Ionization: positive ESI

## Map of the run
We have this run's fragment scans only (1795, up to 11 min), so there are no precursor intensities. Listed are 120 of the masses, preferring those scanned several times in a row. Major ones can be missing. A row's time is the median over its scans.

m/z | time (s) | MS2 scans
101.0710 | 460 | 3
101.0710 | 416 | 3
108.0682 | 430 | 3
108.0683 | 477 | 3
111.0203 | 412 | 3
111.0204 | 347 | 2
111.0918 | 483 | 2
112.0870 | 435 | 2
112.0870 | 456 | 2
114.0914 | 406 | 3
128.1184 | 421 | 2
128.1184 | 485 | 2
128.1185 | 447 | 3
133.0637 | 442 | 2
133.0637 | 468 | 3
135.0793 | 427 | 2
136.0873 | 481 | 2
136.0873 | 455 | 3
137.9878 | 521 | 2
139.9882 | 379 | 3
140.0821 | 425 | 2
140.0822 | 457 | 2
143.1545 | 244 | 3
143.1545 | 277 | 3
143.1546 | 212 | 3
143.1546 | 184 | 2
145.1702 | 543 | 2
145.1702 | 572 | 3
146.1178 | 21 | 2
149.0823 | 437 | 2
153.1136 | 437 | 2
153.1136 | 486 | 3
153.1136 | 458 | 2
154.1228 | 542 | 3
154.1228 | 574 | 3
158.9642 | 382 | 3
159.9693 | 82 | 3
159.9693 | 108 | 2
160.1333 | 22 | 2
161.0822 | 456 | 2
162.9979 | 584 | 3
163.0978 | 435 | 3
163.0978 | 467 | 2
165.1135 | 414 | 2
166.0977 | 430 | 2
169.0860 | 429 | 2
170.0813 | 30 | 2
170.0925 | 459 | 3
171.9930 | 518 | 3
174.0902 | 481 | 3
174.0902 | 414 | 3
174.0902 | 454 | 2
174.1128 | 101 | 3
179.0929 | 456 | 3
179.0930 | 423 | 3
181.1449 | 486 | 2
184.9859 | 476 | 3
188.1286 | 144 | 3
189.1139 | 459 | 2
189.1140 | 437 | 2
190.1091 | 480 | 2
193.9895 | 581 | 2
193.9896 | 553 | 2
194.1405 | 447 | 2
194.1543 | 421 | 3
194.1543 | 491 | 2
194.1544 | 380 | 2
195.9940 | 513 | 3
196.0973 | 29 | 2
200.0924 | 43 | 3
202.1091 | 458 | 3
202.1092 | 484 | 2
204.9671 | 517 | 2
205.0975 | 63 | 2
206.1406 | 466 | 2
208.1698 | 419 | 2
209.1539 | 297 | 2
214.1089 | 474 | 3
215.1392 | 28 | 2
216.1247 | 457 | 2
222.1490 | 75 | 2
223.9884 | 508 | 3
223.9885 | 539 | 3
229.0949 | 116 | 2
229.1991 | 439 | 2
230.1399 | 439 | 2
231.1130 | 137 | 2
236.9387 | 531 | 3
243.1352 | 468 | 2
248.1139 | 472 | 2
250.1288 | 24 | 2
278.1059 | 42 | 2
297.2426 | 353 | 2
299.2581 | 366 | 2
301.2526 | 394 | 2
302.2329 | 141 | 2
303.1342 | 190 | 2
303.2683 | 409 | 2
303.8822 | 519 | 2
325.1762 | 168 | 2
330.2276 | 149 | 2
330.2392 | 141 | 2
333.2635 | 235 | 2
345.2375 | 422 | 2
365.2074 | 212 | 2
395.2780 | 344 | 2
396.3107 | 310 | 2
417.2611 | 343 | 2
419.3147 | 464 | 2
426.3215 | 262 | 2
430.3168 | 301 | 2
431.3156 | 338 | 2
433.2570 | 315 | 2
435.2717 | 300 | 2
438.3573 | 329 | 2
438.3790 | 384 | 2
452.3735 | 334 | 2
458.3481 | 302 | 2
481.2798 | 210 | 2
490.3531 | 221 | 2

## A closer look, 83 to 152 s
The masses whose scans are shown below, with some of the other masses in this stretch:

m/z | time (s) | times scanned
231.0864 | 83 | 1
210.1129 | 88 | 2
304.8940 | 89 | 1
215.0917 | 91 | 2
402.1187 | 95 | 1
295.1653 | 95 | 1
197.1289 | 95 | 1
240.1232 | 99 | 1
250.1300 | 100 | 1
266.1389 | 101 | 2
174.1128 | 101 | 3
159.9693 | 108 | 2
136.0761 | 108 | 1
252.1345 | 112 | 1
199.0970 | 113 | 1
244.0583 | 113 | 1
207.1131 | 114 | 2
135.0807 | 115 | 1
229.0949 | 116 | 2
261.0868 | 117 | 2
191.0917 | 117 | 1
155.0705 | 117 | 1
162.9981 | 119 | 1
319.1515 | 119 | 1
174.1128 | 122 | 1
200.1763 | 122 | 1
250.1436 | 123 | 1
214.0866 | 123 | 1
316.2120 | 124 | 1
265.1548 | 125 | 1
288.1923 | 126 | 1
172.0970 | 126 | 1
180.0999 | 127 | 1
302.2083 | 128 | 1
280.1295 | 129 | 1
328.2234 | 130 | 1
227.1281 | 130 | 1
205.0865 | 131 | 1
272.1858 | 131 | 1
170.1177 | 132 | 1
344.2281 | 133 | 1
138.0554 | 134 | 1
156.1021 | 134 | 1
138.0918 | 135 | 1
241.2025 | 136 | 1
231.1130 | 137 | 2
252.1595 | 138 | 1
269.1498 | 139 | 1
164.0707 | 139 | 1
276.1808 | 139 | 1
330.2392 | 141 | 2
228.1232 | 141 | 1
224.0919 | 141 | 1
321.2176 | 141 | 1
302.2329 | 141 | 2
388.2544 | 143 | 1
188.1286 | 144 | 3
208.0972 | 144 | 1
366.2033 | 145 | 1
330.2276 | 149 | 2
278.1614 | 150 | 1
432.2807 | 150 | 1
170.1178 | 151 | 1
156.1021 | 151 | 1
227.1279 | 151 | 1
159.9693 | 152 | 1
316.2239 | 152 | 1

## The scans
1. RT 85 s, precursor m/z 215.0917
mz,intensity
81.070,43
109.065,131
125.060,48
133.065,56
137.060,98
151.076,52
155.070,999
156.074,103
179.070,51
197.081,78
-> C10H15O5+; most likely C10H14O5 as [M+H]+. No structure assigned.
Peaks:
81.070: C6H9+
109.065: C7H9O+
125.060: C7H9O2+ (C3H6O3 lost)
133.065: C9H9O+
137.060: C8H9O2+ (C2H6O3 lost)
151.076: C9H11O2+ (CH2O2 + H2O lost)
155.070: C8H11O3+ (C2H4O2 lost)
179.070: C10H11O3+ (2 H2O lost)
197.081: C10H13O4+ (H2O lost)

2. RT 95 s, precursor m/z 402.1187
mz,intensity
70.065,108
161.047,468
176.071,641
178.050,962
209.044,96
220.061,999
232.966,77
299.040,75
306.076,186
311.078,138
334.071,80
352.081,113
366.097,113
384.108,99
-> Tentative composition C20H20NO8+.
Peaks:
70.065: C4H8N+
161.047: C9H7NO2+•
176.071: C10H10NO2+
178.050: C9H8NO3+
209.044: C10H9O5+
220.061: C11H10NO4+
306.076: C18H12NO4+
311.078: C17H13NO5+•
334.071: C19H12NO5+
352.081: C19H14NO6+
366.097: C20H16NO6+ (2 H2O lost)
384.108: C20H18NO7+ (H2O lost)

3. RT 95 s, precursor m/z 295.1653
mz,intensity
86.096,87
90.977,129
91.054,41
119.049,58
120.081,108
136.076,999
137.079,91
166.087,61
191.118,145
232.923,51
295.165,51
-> Level 3: C15H22N2O4 | [M+H]+ | H-Tyr-Leu-OH or isomer | CC(C)CC(NC(=O)C(N)Cc1ccc(O)cc1)C(=O)O Could also be H-Tyr-Ile-OH (CCC(C)C(NC(=O)C(N)Cc1ccc(O)cc1)C(=O)O). Belongs to Organic acids and derivatives / Carboxylic acids and derivatives.
Peaks:
86.096: C5H12N+
91.054: C7H7+
119.049: C8H7O+
120.081: C8H10N+
136.076: C8H10NO+
166.087: C9H12NO2+
295.165: C15H23N2O4+ (precursor)

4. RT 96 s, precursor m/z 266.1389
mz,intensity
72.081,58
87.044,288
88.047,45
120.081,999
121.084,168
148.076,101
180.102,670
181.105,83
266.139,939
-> The ion is C14H20NO4+.
Peaks:
72.081: C4H10N+
87.044: C4H7O2+
120.081: C8H10N+
148.076: C9H10NO+
180.102: C10H14NO2+ (C4H6O2 lost)
266.139: C14H20NO4+ (precursor)

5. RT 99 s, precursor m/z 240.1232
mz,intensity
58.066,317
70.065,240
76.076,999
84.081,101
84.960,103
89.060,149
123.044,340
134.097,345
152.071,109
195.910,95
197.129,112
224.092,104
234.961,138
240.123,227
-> The ion is C12H18NO4+.
Peaks:
58.066: C3H8N+
70.065: C4H8N+
76.076: C3H10NO+
84.081: C5H10N+
89.060: C4H9O2+
123.044: C7H7O2+
134.097: C9H12N+
152.071: C8H10NO2+ (C4H8O2 lost)
224.092: C11H14NO4+ (CH4 lost)
240.123: C12H18NO4+ (precursor)

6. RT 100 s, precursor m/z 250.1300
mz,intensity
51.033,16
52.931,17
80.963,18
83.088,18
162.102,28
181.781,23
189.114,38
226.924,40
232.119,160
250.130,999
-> Mass differences fit H2O to 232.119. Formula: undetermined. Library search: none.

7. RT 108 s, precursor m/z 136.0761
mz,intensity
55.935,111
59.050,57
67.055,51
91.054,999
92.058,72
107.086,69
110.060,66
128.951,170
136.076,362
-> The ion is C8H10NO+.
Peaks:
59.050: C3H7O+ (C5H3N lost)
67.055: C5H7+ (C3H3NO lost)
91.054: C7H7+ (CH3NO lost)
110.060: C6H8NO+ (C2H2 lost)
136.076: C8H10NO+ (precursor)

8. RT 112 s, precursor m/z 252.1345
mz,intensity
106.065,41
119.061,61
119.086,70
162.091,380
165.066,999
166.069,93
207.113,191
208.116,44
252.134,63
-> Tentative composition C12H18N3O3+. This ion alone may not settle the call.
Peaks:
106.065: C7H8N+
119.061: C7H7N2+
119.086: C9H11+
162.091: C10H12NO+ (C2H6N2O2 lost)
165.066: C8H9N2O2+ (C4H9NO lost)
207.113: C11H15N2O2+ (CH3NO lost)
252.134: C12H18N3O3+ (precursor)

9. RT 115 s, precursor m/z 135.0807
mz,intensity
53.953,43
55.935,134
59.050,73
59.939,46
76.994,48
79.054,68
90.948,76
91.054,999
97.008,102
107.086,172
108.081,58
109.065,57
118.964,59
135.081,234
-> The ion is C9H11O+.
Peaks:
59.050: C3H7O+ (C6H4 lost)
79.054: C6H7+ (C3H4O lost)
91.054: C7H7+ (C2H4O lost)
107.086: C8H11+ (CO lost)
109.065: C7H9O+ (C2H2 lost)
135.081: C9H11O+ (precursor)

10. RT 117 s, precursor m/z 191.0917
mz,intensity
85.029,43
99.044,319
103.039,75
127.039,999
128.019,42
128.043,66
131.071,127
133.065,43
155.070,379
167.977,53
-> [M+H]+ of C8H14O5; best candidate, uncertain: 5-ethoxy-3-hydroxy-3-methyl-5-oxopentanoic acid, CCOC(=O)CC(C)(O)CC(=O)O.
Structure candidates for C8H14O5 [M+H]+, most likely first:
0.54 5-ethoxy-3-hydroxy-3-methyl-5-oxopentanoic acid, CCOC(=O)CC(C)(O)CC(=O)O
0.04 ethyl 4,4,5-trihydroxy-2-methylidenepentanoate, C=C(CC(O)(O)CO)C(=O)OCC
0.42 not listed
Peaks:
85.029: C4H5O2+
99.044: C5H7O2+ (C3H8O3 lost)
103.039: C4H7O3+ (C4H8O2 lost)
127.039: C6H7O3+
131.071: C6H11O3+ (C2H4O2 lost)
155.070: C8H11O3+ (2 H2O lost)

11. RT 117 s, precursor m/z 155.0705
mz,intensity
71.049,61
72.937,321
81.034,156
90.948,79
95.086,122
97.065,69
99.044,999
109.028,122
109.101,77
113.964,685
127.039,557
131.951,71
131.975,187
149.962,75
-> Appears at about the same time as scan 10, and together they fit one molecule, C8H14O5, as [M+H]+ there and [M+H-2H2O]+ here. That would make the ion C8H11O3+.
Peaks:
71.049: C4H7O+ (C4H4O2 lost)
81.034: C5H5O+ (C3H6O2 lost)
97.065: C6H9O+ (C2H2O2 lost)
99.044: C5H7O2+ (C3H4O lost)
109.028: C6H5O2+ (C2H6O lost)
127.039: C6H7O3+ (C2H4 lost)

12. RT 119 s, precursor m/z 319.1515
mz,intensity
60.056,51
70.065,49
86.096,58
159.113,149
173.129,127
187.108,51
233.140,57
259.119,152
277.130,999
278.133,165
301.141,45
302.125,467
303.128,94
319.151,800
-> Tentative composition C14H19N6O3+.
Peaks:
70.065: C4H8N+
86.096: C5H12N+
159.113: C7H15N2O2+
187.108: C8H15N2O3+
233.140: C12H17N4O+ (C2H2N2O2 lost)
259.119: C13H15N4O2+ (CH4N2O lost)
277.130: C13H17N4O3+ (CH2N2 lost)
301.141: C14H17N6O2+ (H2O lost)
302.125: C14H16N5O3+ (NH3 lost)
319.151: C14H19N6O3+ (precursor)

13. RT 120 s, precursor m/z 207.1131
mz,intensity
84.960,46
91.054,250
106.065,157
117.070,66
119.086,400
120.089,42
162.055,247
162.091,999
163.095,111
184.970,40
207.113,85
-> [M+H]+, C11H14N2O2, CCC(C(N)=O)(C(N)=O)c1ccccc1, Phenylethylmalonamide [level 2] Isomers are not excluded. Compound class: Benzenoids > Benzene and substituted derivatives.
Peaks:
91.054: C7H7+
106.065: C7H8N+
117.070: C9H9+ (C2H6N2O2 lost)
119.086: C9H11+ (C2H4N2O2 lost)
162.091: C10H12NO+ (CH3NO lost)
207.113: C11H15N2O2+ (precursor)

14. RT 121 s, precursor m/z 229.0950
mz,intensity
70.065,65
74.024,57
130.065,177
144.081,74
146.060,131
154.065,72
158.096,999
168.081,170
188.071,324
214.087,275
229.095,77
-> Appears at about the same time as scan 13, and together they fit one molecule, C11H14N2O2, as [M+H]+ there and [M+Na]+ here. Likely Phenylethylmalonamide, CCC(C(N)=O)(C(N)=O)c1ccccc1 (C11H14N2O2, [M+Na]+). Likely class: Benzene and substituted derivatives. This ion alone may not settle the call.
Peaks:
70.065: C4H8N+
74.024: C2H4NO2+
130.065: C9H8N+ (C2H6NNaO2 lost)
144.081: C10H10N+ (CH4NNaO2 lost)
146.060: C9H8NO+ (C2H6NNaO lost)
154.065: C11H8N+
158.096: C11H12N+ (H2NNaO2 lost)
188.071: C11H10NO2+
229.095: C11H14N2NaO2+ (precursor)

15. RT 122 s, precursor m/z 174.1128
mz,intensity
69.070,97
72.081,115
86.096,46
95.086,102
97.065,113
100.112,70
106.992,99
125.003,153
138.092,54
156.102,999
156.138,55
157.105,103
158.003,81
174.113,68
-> C8H16NO3+; most likely C8H15NO3 as [M+H]+. No structure assigned.
Peaks:
69.070: C5H9+
72.081: C4H10N+
86.096: C5H12N+ (C3H4O3 lost)
95.086: C7H11+ (CH5NO3 lost)
97.065: C6H9O+ (C2H7NO2 lost)
100.112: C6H14N+ (C2H2O3 lost)
138.092: C8H12NO+ (2 H2O lost)
156.102: C8H14NO2+ (H2O lost)
174.113: C8H16NO3+ (precursor)

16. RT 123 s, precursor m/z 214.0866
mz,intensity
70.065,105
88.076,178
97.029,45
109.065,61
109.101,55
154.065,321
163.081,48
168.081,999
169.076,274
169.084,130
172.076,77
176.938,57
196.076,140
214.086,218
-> Tentative composition C13H12NO2+.
Peaks:
97.029: C5H5O2+
109.065: C7H9O+
154.065: C11H8N+ (C2H4O2 lost)
168.081: C12H10N+ (CH2O2 lost)
172.076: C11H10NO+ (C2H2O lost)
196.076: C13H10NO+ (H2O lost)
214.086: C13H12NO2+ (precursor)

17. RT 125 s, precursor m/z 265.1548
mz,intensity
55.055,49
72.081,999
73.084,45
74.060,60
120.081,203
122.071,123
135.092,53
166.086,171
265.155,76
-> [M+H]+, C14H20N2O3, CC(C)C(N)C(=O)NC(Cc1ccccc1)C(=O)O, Valylphenylalanine [level 2] Regioisomers cannot be ruled out by MS2. Compound class: Carboxylic acids and derivatives.
Peaks:
55.055: C4H7+
72.081: C4H10N+ valine immonium
120.081: C8H10N+ phenylalanine immonium
166.086: C9H12NO2+ (piece *NC(Cc1ccccc1)C(=O)O)
265.155: C14H21N2O3+ (precursor)

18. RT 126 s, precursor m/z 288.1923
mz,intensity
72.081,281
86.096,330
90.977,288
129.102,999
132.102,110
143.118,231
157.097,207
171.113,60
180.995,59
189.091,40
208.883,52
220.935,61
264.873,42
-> C13H26N3O4+; most likely C13H25N3O4 as [M+H]+. No structure assigned. Likely class: Carboxylic acids and derivatives.
Structure candidates for C13H25N3O4 [M+H]+, most likely first:
0.32 Gly-Val-Leu, CC(C)CC(NC(=O)C(NC(=O)CN)C(C)C)C(=O)O
0.07 Gly-Val-Ile, CCC(C)C(NC(=O)C(NC(=O)CN)C(C)C)C(=O)O
0.61 not listed
Peaks:
72.081: C4H10N+
86.096: C5H12N+
129.102: C6H13N2O+
132.102: C6H14NO2+
143.118: C7H15N2O+
157.097: C7H13N2O2+
171.113: C8H15N2O2+

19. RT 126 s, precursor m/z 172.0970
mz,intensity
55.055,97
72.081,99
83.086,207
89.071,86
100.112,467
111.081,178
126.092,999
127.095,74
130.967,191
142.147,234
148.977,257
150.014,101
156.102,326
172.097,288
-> The ion is C8H14NO3+.
Peaks:
55.055: C4H7+
72.081: C4H10N+
83.086: C6H11+ (C2H3NO3 lost)
100.112: C6H14N+ (C2O3 lost)
111.081: C7H11O+ (CH3NO2 lost)
126.092: C7H12NO+ (CH2O2 lost)
172.097: C8H14NO3+ (precursor)

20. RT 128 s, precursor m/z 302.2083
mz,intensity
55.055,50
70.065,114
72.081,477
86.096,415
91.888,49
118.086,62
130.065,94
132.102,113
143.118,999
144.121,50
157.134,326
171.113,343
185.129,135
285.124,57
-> C14H28N3O4+; most likely C14H27N3O4 as [M+H]+. No structure assigned.
Structure candidates for C14H27N3O4 [M+H]+, most likely first:
0.17 Ala-Val-Ile, CCC(C)C(NC(=O)C(NC(=O)C(C)N)C(C)C)C(=O)O
0.12 Ala-Val-Leu, CC(C)CC(NC(=O)C(NC(=O)C(C)N)C(C)C)C(=O)O
0.71 not listed
Peaks:
55.055: C4H7+
70.065: C4H8N+
72.081: C4H10N+
86.096: C5H12N+
118.086: C5H12NO2+
130.065: C9H8N+
132.102: C6H14NO2+
143.118: C7H15N2O+
157.134: C8H17N2O+
171.113: C8H15N2O2+
185.129: C9H17N2O2+

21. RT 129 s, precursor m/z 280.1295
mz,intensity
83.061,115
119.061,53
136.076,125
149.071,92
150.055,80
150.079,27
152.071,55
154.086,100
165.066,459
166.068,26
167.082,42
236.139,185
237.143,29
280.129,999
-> Tentative composition C13H18N3O4+. This ion alone may not settle the call.
Peaks:
83.061: C4H7N2+
119.061: C7H7N2+
136.076: C8H10NO+
149.071: C8H9N2O+
150.055: C8H8NO2+
152.071: C8H10NO2+
154.086: C8H12NO2+
165.066: C8H9N2O2+
167.082: C8H11N2O2+
236.139: C12H18N3O2+ (CO2 lost)
280.129: C13H18N3O4+ (precursor)

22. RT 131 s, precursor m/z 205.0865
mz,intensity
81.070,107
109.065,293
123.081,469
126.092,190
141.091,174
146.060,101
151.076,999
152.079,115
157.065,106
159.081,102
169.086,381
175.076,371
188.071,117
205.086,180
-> The ion is C12H13O3+.
Peaks:
81.070: C6H9+
109.065: C7H9O+ (C5H4O2 lost)
123.081: C8H11O+ (C4H2O2 lost)
151.076: C9H11O2+ (C3H2O lost)
157.065: C11H9O+ (CH4O2 lost)
159.081: C11H11O+ (CH2O2 lost)
175.076: C11H11O2+ (CH2O lost)
205.086: C12H13O3+ (precursor)

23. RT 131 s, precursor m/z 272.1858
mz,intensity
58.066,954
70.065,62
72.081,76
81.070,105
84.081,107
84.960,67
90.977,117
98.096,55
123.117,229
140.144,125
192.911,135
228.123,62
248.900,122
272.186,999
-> C14H26NO4+; most likely C14H25NO4 as [M+H]+. No structure assigned.
Peaks:
58.066: C3H8N+
70.065: C4H8N+
72.081: C4H10N+
81.070: C6H9+
84.081: C5H10N+
98.096: C6H12N+
123.117: C9H15+
140.144: C9H18N+
228.123: C11H18NO4+ (C3H8 lost)
272.186: C14H26NO4+ (precursor)

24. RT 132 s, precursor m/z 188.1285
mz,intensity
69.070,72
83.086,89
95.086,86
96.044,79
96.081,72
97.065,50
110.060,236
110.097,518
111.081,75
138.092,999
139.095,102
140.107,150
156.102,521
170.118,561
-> C9H18NO3+; most likely C9H17NO3 as [M+H]+. No structure assigned.
Peaks:
69.070: C5H9+
83.086: C6H11+
95.086: C7H11+ (C2H7NO3 lost)
96.044: C5H6NO+
96.081: C6H10N+ (C3H8O3 lost)
97.065: C6H9O+ (C3H9NO2 lost)
110.060: C6H8NO+
110.097: C7H12N+ (C2H6O3 lost)
111.081: C7H11O+ (C2H7NO2 lost)
138.092: C8H12NO+
140.107: C8H14NO+ (CH4O2 lost)
156.102: C8H14NO2+ (CH4O lost)
170.118: C9H16NO2+ (H2O lost)

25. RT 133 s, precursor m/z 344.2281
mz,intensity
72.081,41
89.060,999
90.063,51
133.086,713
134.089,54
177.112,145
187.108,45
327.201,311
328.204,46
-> [M+NH4]+ of C14H30O8: heptaethylene glycol, OCCOCCOCCOCCOCCOCCOCCO. Likely class: Organooxygen compounds.
Structure candidates for C14H30O8 [M+NH4]+, most likely first:
0.96 heptaethylene glycol, OCCOCCOCCOCCOCCOCCOCCO
0.04 not listed
Peaks:
89.060: C4H9O2+ (piece *CCOCCO)
133.086: C6H13O3+ (piece *CCOCCOCCO)
177.112: C8H17O4+ (piece *CCOCCOCCOCCO)
327.201: C14H31O8+ (NH3 lost)

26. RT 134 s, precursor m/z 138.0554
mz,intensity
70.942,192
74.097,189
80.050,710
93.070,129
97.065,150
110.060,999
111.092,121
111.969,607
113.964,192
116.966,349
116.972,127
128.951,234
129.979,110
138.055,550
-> The ion is C7H8NO2+.

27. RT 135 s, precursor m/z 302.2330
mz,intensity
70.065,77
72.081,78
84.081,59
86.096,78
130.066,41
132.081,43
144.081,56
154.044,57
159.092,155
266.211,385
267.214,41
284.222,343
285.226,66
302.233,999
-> Tentative composition C16H32NO4+.
Peaks:
70.065: C4H8N+
72.081: C4H10N+
84.081: C5H10N+
86.096: C5H12N+
130.066: C9H8N+
132.081: C9H10N+
144.081: C10H10N+
266.211: C16H28NO2+ (2 H2O lost)
284.222: C16H30NO3+ (H2O lost)
302.233: C16H32NO4+ (precursor)

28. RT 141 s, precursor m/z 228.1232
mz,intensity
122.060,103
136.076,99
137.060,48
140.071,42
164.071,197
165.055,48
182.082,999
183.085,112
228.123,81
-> The ion is C11H18NO4+.
Peaks:
122.060: C7H8NO+
136.076: C8H10NO+ (C3H8O3 lost)
137.060: C8H9O2+ (C3H9NO2 lost)
140.071: C7H10NO2+ (C4H8O2 lost)
164.071: C9H10NO2+
165.055: C9H9O3+
182.082: C9H12NO3+ (C2H6O lost)
228.123: C11H18NO4+ (precursor)

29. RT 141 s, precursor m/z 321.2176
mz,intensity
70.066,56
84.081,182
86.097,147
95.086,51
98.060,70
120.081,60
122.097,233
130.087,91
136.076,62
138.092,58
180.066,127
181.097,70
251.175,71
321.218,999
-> Tentative composition C18H29N2O3+.
Peaks:
70.066: C4H8N+
84.081: C5H10N+
86.097: C5H12N+
95.086: C7H11+
98.060: C5H8NO+
120.081: C8H10N+
122.097: C8H12N+
130.087: C6H12NO2+
136.076: C8H10NO+
138.092: C8H12NO+
180.066: C9H10NO3+
181.097: C9H13N2O2+
251.175: C14H23N2O2+ (C4H6O lost)
321.218: C18H29N2O3+ (precursor)

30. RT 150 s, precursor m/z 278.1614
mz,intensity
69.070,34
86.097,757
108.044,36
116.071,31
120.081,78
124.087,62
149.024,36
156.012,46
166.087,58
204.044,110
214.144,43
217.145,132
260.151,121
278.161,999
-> Mass differences fit H2O to 260.151. Low-mass fragments fit 124.087 C6H10N3+, 120.081 C8H10N+, 86.097 C5H12N+. Tentative formulas, best first: C13H20N5O2+, score 0.38. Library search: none.

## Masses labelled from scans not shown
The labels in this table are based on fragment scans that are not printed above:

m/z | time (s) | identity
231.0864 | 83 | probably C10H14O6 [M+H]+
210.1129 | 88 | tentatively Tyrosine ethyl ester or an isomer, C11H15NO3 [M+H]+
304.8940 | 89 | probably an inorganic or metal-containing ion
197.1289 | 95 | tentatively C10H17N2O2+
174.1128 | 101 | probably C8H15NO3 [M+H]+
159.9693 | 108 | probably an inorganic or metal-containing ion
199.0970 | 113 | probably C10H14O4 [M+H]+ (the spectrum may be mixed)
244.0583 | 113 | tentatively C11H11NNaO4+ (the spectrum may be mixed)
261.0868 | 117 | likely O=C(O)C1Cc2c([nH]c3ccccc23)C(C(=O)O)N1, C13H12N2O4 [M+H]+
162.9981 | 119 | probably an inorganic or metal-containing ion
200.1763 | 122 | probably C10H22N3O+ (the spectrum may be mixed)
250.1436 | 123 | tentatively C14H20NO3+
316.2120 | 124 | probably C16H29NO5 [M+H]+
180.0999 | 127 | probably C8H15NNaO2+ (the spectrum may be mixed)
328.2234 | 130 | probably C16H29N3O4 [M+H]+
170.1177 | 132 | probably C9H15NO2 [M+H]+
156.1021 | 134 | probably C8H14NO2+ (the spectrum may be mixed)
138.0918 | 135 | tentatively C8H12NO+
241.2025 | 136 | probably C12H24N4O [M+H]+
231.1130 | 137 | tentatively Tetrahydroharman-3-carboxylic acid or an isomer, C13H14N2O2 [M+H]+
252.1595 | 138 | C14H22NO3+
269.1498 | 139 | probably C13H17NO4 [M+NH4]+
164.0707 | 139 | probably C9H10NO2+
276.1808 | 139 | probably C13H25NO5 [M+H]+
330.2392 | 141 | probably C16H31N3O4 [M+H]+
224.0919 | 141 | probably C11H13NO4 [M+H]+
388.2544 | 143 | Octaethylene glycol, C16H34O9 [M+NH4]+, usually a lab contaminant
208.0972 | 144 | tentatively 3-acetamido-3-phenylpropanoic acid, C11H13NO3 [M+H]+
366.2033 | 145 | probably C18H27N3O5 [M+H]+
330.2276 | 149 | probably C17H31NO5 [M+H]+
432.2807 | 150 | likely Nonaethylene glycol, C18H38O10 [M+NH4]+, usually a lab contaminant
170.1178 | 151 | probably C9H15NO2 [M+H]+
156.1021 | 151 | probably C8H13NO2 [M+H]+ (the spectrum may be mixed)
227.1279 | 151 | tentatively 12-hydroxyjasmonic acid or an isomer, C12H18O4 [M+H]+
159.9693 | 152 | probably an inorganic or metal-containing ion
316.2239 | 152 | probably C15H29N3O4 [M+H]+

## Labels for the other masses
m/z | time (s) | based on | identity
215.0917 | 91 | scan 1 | probably C10H14O5 [M+H]+
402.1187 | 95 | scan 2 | tentatively C20H20NO8+
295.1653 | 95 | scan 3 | tentatively H-Tyr-Leu-OH or an isomer, C15H22N2O4 [M+H]+
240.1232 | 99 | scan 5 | C12H18NO4+
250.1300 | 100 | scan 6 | unknown
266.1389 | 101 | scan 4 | C14H20NO4+
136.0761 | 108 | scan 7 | C8H10NO+
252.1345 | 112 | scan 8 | tentatively C12H18N3O3+
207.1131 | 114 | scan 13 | putatively Phenylethylmalonamide, C11H14N2O2 [M+H]+
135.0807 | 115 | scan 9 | C9H11O+
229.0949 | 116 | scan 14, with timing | probably [M+Na]+ of the molecule that gives 207.1131 (putatively Phenylethylmalonamide)
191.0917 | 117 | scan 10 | tentatively 5-ethoxy-3-hydroxy-3-methyl-5-oxopentanoic acid, C8H14O5 [M+H]+
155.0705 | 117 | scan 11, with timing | probably [M+H-2H2O]+ of the molecule that gives 191.0917 (C8H14O5)
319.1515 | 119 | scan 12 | tentatively C14H19N6O3+
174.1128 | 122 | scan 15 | probably C8H15NO3 [M+H]+
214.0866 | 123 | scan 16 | tentatively C13H12NO2+
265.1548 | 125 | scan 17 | putatively Valylphenylalanine, C14H20N2O3 [M+H]+
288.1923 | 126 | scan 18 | probably C13H25N3O4 [M+H]+
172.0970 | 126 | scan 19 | C8H14NO3+
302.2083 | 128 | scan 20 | probably C14H27N3O4 [M+H]+
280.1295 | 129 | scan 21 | tentatively C13H18N3O4+
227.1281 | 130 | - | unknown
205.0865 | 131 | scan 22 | C12H13O3+
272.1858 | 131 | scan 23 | probably C14H25NO4 [M+H]+
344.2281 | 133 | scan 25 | heptaethylene glycol, C14H30O8 [M+NH4]+, usually a lab contaminant
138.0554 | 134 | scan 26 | probably C7H8NO2+
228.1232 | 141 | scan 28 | C11H18NO4+
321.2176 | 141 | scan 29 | tentatively C18H29N2O3+
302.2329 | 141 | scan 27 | tentatively C16H32NO4+
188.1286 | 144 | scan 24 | probably C9H17NO3 [M+H]+
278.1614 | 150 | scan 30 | unknown

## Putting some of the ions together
- At 114 s, 2 masses probably come from one molecule, putatively Phenylethylmalonamide (C11H14N2O2): 207.1131 [M+H]+ and 229.0949 [M+Na]+.
- At 117 s, 2 masses probably come from one molecule, tentatively 5-ethoxy-3-hydroxy-3-methyl-5-oxopentanoic acid (C8H14O5): 191.0917 [M+H]+ and 155.0705 [M+H-2H2O]+.